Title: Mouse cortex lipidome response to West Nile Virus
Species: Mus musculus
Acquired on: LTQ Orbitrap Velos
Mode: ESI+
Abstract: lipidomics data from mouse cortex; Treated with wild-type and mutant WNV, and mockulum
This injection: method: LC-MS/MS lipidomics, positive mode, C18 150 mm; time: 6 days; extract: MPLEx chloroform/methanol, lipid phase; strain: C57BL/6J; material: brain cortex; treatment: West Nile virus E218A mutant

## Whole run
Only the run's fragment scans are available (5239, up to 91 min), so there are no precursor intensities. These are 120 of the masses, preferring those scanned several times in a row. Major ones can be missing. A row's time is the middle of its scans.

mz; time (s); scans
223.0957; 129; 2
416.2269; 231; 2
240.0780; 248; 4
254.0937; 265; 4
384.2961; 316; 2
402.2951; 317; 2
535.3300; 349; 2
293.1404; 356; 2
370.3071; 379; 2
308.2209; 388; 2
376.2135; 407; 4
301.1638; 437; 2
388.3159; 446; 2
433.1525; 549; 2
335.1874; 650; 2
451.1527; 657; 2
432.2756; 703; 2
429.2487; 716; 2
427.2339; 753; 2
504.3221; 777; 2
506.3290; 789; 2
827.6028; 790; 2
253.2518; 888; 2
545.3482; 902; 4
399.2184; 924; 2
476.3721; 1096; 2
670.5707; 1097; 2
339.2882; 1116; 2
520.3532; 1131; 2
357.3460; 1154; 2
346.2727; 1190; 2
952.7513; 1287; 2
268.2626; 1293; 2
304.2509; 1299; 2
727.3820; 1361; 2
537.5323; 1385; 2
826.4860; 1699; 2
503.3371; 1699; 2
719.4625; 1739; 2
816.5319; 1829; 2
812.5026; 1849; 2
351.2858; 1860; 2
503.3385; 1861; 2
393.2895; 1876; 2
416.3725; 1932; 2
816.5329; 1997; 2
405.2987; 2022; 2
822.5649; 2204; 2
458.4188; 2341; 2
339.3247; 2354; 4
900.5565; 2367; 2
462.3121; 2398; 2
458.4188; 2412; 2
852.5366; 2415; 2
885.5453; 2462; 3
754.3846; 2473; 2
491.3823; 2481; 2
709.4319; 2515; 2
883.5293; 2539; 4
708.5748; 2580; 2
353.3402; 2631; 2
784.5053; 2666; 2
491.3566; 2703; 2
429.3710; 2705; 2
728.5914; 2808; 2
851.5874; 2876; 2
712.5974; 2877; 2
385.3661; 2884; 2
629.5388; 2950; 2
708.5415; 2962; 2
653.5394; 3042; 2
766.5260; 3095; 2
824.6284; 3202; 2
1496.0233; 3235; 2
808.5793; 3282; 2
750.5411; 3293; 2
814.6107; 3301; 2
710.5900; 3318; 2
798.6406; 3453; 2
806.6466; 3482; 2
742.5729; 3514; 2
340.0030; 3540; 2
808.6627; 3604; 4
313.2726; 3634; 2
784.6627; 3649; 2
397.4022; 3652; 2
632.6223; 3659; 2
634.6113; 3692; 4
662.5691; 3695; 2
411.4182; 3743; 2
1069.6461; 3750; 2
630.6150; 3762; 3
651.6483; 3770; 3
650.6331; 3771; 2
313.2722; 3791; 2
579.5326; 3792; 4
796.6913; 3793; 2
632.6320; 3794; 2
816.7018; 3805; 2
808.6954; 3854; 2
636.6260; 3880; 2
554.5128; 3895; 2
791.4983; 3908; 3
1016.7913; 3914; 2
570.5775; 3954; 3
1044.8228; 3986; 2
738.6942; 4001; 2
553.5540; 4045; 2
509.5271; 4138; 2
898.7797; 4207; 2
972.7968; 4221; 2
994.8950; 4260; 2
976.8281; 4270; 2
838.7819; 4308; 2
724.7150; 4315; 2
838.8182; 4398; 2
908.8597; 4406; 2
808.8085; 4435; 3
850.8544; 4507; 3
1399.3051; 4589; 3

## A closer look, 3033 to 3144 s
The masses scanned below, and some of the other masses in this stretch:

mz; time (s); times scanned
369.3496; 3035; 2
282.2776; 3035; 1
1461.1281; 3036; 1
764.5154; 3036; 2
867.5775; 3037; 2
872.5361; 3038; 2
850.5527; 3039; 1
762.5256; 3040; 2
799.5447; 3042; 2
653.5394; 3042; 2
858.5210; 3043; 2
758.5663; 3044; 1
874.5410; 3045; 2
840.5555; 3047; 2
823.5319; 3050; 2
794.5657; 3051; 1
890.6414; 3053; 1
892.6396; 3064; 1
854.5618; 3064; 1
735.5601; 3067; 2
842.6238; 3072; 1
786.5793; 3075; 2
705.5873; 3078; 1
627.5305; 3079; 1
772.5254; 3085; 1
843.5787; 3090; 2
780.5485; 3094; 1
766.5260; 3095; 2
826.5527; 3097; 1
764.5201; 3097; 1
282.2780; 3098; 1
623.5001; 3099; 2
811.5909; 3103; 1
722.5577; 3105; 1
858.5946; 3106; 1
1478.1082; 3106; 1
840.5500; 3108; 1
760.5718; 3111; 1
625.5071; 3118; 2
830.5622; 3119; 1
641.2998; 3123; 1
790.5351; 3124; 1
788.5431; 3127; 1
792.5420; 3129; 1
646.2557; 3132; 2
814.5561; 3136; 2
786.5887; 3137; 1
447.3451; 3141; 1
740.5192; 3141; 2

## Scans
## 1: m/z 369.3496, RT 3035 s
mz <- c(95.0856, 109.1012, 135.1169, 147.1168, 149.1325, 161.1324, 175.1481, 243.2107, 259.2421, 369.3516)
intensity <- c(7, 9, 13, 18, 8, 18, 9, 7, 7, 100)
Ion formula C27H45+; adduct and structure open.

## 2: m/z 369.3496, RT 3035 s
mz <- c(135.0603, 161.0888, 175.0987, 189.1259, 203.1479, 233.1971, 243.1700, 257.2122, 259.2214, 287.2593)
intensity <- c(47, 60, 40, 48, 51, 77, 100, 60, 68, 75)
Ion formula C27H45+; adduct and structure open. A better scan would help confirm this. Much of the strong signal is not assigned to this ion.

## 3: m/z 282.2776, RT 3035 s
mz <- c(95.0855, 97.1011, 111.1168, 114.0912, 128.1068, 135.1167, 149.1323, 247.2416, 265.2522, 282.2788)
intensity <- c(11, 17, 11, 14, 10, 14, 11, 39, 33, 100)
Precursor loses NH3 to 265.2522, H2O + NH3 to 247.2416. Fragment formulas: 265.2522 C18H33O+, 247.2416 C18H31+, 149.1323 C11H17+, 135.1167 C10H15+, 114.0912 C6H12NO+, 97.1011 C7H13+. Tentatively the lipid FA 18:1 amide (C18H35NO, [M+H]+).

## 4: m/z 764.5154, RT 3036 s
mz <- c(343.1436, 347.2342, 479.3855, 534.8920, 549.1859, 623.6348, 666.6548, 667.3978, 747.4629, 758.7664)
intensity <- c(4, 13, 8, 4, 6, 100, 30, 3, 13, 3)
Ion formula C43H75NO8P+; adduct and structure open. A better scan would help confirm this. Much of the strong signal is not assigned to this ion.

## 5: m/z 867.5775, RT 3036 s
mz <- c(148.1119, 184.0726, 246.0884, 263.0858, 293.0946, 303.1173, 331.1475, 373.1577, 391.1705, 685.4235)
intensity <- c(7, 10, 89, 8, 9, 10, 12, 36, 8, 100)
Low-mass fragments fit 148.1119 C10H14N+.

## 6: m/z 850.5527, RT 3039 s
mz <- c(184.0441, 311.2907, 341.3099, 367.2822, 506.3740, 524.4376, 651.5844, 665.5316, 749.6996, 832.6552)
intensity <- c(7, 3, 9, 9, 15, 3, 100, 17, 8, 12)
Ion formula probably C45H82NNaO10P+. This ion alone may not settle the call.

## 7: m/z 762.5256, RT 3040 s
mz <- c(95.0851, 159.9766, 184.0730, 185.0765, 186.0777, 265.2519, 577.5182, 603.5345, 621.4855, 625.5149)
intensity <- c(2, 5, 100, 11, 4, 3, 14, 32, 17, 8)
Fragments: 603.5345 C39H71O4+, 184.0730 C5H15NO4P+. Likely formula C40H76NO10P ([M+H]+, ion C40H77NO10P+). Class: Glycerophospholipids.

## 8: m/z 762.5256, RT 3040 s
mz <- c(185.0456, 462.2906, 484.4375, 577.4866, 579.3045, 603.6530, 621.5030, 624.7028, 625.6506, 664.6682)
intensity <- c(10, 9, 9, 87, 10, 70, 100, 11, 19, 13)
Tentatively the lipid PS 34:1 (C40H76NO10P, [M+H]+).

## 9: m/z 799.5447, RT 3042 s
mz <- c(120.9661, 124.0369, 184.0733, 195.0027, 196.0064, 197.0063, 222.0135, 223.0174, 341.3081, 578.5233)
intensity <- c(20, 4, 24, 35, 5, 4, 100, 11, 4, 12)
Ion formula probably C44H80O10P+. This ion alone may not settle the call.

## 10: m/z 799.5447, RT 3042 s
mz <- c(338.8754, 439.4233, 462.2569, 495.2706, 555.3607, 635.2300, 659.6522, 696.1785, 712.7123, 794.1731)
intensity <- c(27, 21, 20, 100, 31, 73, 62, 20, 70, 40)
Ion formula probably C44H80O10P+. This ion alone may not settle the call.

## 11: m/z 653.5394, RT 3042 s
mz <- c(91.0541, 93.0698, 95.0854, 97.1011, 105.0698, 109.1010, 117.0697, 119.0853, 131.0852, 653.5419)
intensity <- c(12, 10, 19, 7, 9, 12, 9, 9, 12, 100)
Low-mass fragments fit 131.0852 C10H11+, 109.1010 C8H13+, 95.0854 C7H11+, 93.0698 C7H9+, 91.0541 C7H7+.

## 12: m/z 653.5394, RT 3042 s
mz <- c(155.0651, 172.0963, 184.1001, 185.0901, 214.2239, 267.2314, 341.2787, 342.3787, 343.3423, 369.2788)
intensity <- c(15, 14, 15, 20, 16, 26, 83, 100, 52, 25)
Ion formula probably C43H71O4+. What was isolated is the M+2 isotope of that ion.

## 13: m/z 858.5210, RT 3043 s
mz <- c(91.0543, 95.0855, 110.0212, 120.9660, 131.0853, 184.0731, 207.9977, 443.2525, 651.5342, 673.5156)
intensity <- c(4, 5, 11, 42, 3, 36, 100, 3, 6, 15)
Likely formula C46H78NO10P ([M+Na]+, ion C46H78NNaO10P+). Class: Glycerophospholipids.

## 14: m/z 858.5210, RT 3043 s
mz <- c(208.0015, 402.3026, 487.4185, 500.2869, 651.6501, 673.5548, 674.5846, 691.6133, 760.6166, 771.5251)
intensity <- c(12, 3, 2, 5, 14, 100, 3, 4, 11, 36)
Likely formula C46H78NO10P ([M+Na]+, ion C46H78NNaO10P+). Class: Glycerophospholipids. A better scan would help confirm this.

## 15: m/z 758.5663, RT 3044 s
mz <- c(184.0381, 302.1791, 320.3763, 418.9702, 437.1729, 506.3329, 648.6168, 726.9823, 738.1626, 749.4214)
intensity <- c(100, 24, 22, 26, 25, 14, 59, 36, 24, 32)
Ion formula C42H81NO8P+; adduct and structure open. A better scan would help confirm this.

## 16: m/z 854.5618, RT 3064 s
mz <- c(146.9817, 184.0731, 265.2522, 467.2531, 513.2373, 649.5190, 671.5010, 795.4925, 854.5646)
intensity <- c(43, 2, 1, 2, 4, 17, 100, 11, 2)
Precursor loses C3H9N to 795.4925. Assigned product ions: 795.4925 C45H73NaO8P+, 146.9817 C2H5NaO4P+. Likely formula C48H82NO8P ([M+Na]+, ion C48H82NNaO8P+). Class: Glycerophospholipids.

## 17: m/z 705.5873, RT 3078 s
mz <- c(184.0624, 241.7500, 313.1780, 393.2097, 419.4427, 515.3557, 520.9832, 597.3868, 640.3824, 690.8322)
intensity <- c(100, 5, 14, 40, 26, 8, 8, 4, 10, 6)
Ion formula probably C39H82N2O6P+.

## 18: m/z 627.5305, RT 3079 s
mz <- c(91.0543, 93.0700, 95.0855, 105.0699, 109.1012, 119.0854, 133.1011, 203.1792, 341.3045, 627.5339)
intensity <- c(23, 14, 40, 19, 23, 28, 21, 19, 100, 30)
Assigned ions: 341.3045 C21H41O3+, 133.1011 C10H13+, 119.0854 C9H11+, 109.1012 C8H13+, 95.0855 C7H11+, 91.0543 C7H7+. Ion formula probably C41H71O4+.

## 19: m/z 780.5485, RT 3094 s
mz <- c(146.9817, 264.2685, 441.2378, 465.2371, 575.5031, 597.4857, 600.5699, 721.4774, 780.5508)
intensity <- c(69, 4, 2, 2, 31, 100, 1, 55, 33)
Precursor loses C3H9N to 721.4774. Assigned ions: 721.4774 C39H71NaO8P+, 264.2685 C18H34N+, 146.9817 C2H5NaO4P+. Likely formula C42H80NO8P ([M+Na]+, ion C42H80NNaO8P+).

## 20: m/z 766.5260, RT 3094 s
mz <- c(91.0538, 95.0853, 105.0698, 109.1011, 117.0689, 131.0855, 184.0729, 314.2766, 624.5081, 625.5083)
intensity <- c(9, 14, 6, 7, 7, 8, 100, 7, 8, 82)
Precursor loses C2H8NO4P to 625.5083. Ion formula probably C43H75NO8P+. What was isolated is the M+2 isotope of that ion.

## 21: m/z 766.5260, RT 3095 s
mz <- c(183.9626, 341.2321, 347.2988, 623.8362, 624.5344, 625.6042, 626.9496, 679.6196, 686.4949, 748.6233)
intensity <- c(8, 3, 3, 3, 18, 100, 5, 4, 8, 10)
Ion formula C43H75NO8P+; adduct and structure open. What was isolated is the M+2 isotope of that ion.

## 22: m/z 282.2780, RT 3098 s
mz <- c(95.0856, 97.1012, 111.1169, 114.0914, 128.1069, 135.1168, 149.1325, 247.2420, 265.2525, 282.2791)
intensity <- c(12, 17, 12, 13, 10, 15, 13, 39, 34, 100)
Precursor loses NH3 to 265.2525, H2O + NH3 to 247.2420. Fragment formulas: 265.2525 C18H33O+, 247.2420 C18H31+, 97.1012 C7H13+. Tentatively the lipid FA 18:1 amide (C18H35NO, [M+H]+).

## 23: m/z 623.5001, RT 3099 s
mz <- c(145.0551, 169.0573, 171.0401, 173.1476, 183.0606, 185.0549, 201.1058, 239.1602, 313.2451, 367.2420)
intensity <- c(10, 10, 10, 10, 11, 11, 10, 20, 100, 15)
Ion formula C41H67O4+; adduct and structure open. A better scan would help confirm this. Much of the strong signal is not assigned to this ion.

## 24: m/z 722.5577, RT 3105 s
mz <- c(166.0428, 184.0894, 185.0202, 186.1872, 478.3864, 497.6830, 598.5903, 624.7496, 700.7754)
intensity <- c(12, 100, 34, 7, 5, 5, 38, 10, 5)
Ion formula probably C39H79NO8P+. What was isolated is the M+2 isotope of that ion.

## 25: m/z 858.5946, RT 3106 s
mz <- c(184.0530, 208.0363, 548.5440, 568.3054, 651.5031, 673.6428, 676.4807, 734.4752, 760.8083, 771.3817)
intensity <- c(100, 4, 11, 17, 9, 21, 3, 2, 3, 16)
Tentatively the lipid PC 42:8 (C50H84NO8P, [M+H]+). A better scan would help confirm this.

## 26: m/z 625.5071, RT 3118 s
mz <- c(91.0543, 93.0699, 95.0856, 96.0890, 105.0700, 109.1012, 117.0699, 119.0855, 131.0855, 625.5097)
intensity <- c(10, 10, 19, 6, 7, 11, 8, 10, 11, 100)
Ion formula probably C41H67O4+. What was isolated is the M+2 isotope of that ion.

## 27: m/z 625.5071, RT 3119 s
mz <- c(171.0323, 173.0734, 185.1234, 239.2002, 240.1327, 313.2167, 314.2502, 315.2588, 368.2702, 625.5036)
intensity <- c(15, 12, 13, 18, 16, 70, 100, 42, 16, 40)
Ion formula probably C41H67O4+. What was isolated is the M+2 isotope of that ion.

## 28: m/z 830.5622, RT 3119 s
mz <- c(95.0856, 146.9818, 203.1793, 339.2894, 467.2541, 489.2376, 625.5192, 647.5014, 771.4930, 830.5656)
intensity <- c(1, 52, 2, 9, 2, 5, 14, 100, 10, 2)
Likely formula C46H82NO8P ([M+Na]+, ion C46H82NNaO8P+).

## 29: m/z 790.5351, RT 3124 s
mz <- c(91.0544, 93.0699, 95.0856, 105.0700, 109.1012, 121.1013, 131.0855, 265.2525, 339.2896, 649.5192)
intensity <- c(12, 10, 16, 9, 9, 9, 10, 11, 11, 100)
Fragments: 265.2525 C18H33O+, 95.0856 C7H11+, 91.0544 C7H7+. [M+H]+ of PE 40:7, C45H76NO8P (rule-based lipid annotation).

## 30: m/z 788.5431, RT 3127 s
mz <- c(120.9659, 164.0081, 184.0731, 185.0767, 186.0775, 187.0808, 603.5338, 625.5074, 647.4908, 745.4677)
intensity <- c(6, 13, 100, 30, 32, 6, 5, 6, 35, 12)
Fragments: 647.4908 C39H67O7+, 603.5338 C39H71O4+, 184.0731 C5H15NO4P+. Probably PS 36:2, C42H78NO10P, as [M+H]+.

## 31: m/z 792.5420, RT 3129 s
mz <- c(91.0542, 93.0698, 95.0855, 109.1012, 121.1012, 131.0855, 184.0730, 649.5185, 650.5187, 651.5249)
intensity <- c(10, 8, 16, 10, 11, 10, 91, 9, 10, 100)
Precursor loses C2H8NO4P to 651.5249. Low-mass fragments fit 131.0855 C10H11+, 121.1012 C9H13+, 109.1012 C8H13+, 95.0855 C7H11+, 91.0542 C7H7+.

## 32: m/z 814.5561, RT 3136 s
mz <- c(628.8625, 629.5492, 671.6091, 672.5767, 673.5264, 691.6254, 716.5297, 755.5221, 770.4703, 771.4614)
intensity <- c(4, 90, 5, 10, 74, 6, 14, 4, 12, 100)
Assigned product ions: 672.5767 C39H78NO7+, 629.5492 C41H73O4+. phosphatidylserine; PS 38:3; C44H80NO10P; [M+H]+. Only the total of carbons and double bonds is known.

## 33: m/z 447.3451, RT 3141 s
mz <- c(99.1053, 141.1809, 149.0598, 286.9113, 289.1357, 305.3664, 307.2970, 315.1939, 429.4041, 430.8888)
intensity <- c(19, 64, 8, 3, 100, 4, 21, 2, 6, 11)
Ion formula probably C28H47O4+. A better scan would help confirm this. Much of the strong signal is not assigned to this ion.

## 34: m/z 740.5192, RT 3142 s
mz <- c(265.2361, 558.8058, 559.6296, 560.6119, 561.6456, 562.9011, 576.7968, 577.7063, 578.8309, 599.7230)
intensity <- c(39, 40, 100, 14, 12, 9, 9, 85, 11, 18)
Ion formula probably C41H75NO8P+. A better scan would help confirm this. Much of the strong signal is not assigned to this ion.

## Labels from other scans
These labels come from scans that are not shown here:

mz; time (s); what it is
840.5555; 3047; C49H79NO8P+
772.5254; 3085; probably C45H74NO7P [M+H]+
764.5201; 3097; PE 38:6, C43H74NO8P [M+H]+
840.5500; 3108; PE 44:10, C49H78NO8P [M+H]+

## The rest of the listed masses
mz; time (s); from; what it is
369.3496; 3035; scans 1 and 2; C27H45+
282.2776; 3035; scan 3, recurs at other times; tentatively FA 18:1 amide, C18H35NO [M+H]+, usually a lab contaminant (perhaps background, or a peak's tail)
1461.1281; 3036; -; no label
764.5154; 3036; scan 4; probably C43H75NO8P+ (the spectrum may be mixed)
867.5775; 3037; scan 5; no label
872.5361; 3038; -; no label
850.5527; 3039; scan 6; tentatively C45H82NNaO10P+
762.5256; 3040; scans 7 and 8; tentatively PS 34:1, C40H76NO10P [M+H]+
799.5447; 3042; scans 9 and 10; tentatively C44H80O10P+
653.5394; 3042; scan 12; perhaps an isotope peak of C43H71O4+
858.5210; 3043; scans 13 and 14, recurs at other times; probably C46H78NO10P [M+Na]+ (perhaps background, or a peak's tail)
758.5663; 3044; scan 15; probably C42H81NO8P+
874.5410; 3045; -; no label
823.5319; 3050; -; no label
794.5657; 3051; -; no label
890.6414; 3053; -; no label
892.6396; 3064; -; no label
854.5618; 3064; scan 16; probably C48H82NO8P [M+Na]+
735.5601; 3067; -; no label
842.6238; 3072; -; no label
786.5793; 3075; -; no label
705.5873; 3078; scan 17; tentatively C39H82N2O6P+
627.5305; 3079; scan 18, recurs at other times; tentatively C41H71O4+ (perhaps background, or a peak's tail)
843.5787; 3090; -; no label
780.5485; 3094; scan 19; probably C42H80NO8P [M+Na]+
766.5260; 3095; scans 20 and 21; perhaps an isotope peak of C43H75NO8P+
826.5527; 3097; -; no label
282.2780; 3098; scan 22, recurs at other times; tentatively FA 18:1 amide, C18H35NO [M+H]+, usually a lab contaminant (perhaps background, or a peak's tail)
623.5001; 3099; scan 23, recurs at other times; probably C41H67O4+ (the spectrum may be mixed) (perhaps background, or a peak's tail)
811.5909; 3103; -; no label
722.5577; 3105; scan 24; perhaps an isotope peak of C39H79NO8P+
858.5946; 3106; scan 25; tentatively PC 42:8, C50H84NO8P [M+H]+
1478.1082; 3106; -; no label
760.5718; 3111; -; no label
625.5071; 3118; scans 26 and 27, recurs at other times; perhaps an isotope peak of C41H67O4+ (perhaps background, or a peak's tail)
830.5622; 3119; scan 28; probably C46H82NO8P [M+Na]+
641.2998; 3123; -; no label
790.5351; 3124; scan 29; PE 40:7, C45H76NO8P [M+H]+
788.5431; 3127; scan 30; likely PS 36:2, C42H78NO10P [M+H]+
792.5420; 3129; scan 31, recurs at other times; no label (perhaps background, or a peak's tail)
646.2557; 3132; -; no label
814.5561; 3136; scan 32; PS 38:3, C44H80NO10P [M+H]+
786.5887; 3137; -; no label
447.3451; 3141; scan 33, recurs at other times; tentatively C28H47O4+ (the spectrum may be mixed) (perhaps background, or a peak's tail)
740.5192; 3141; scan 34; tentatively C41H75NO8P+ (the spectrum may be mixed)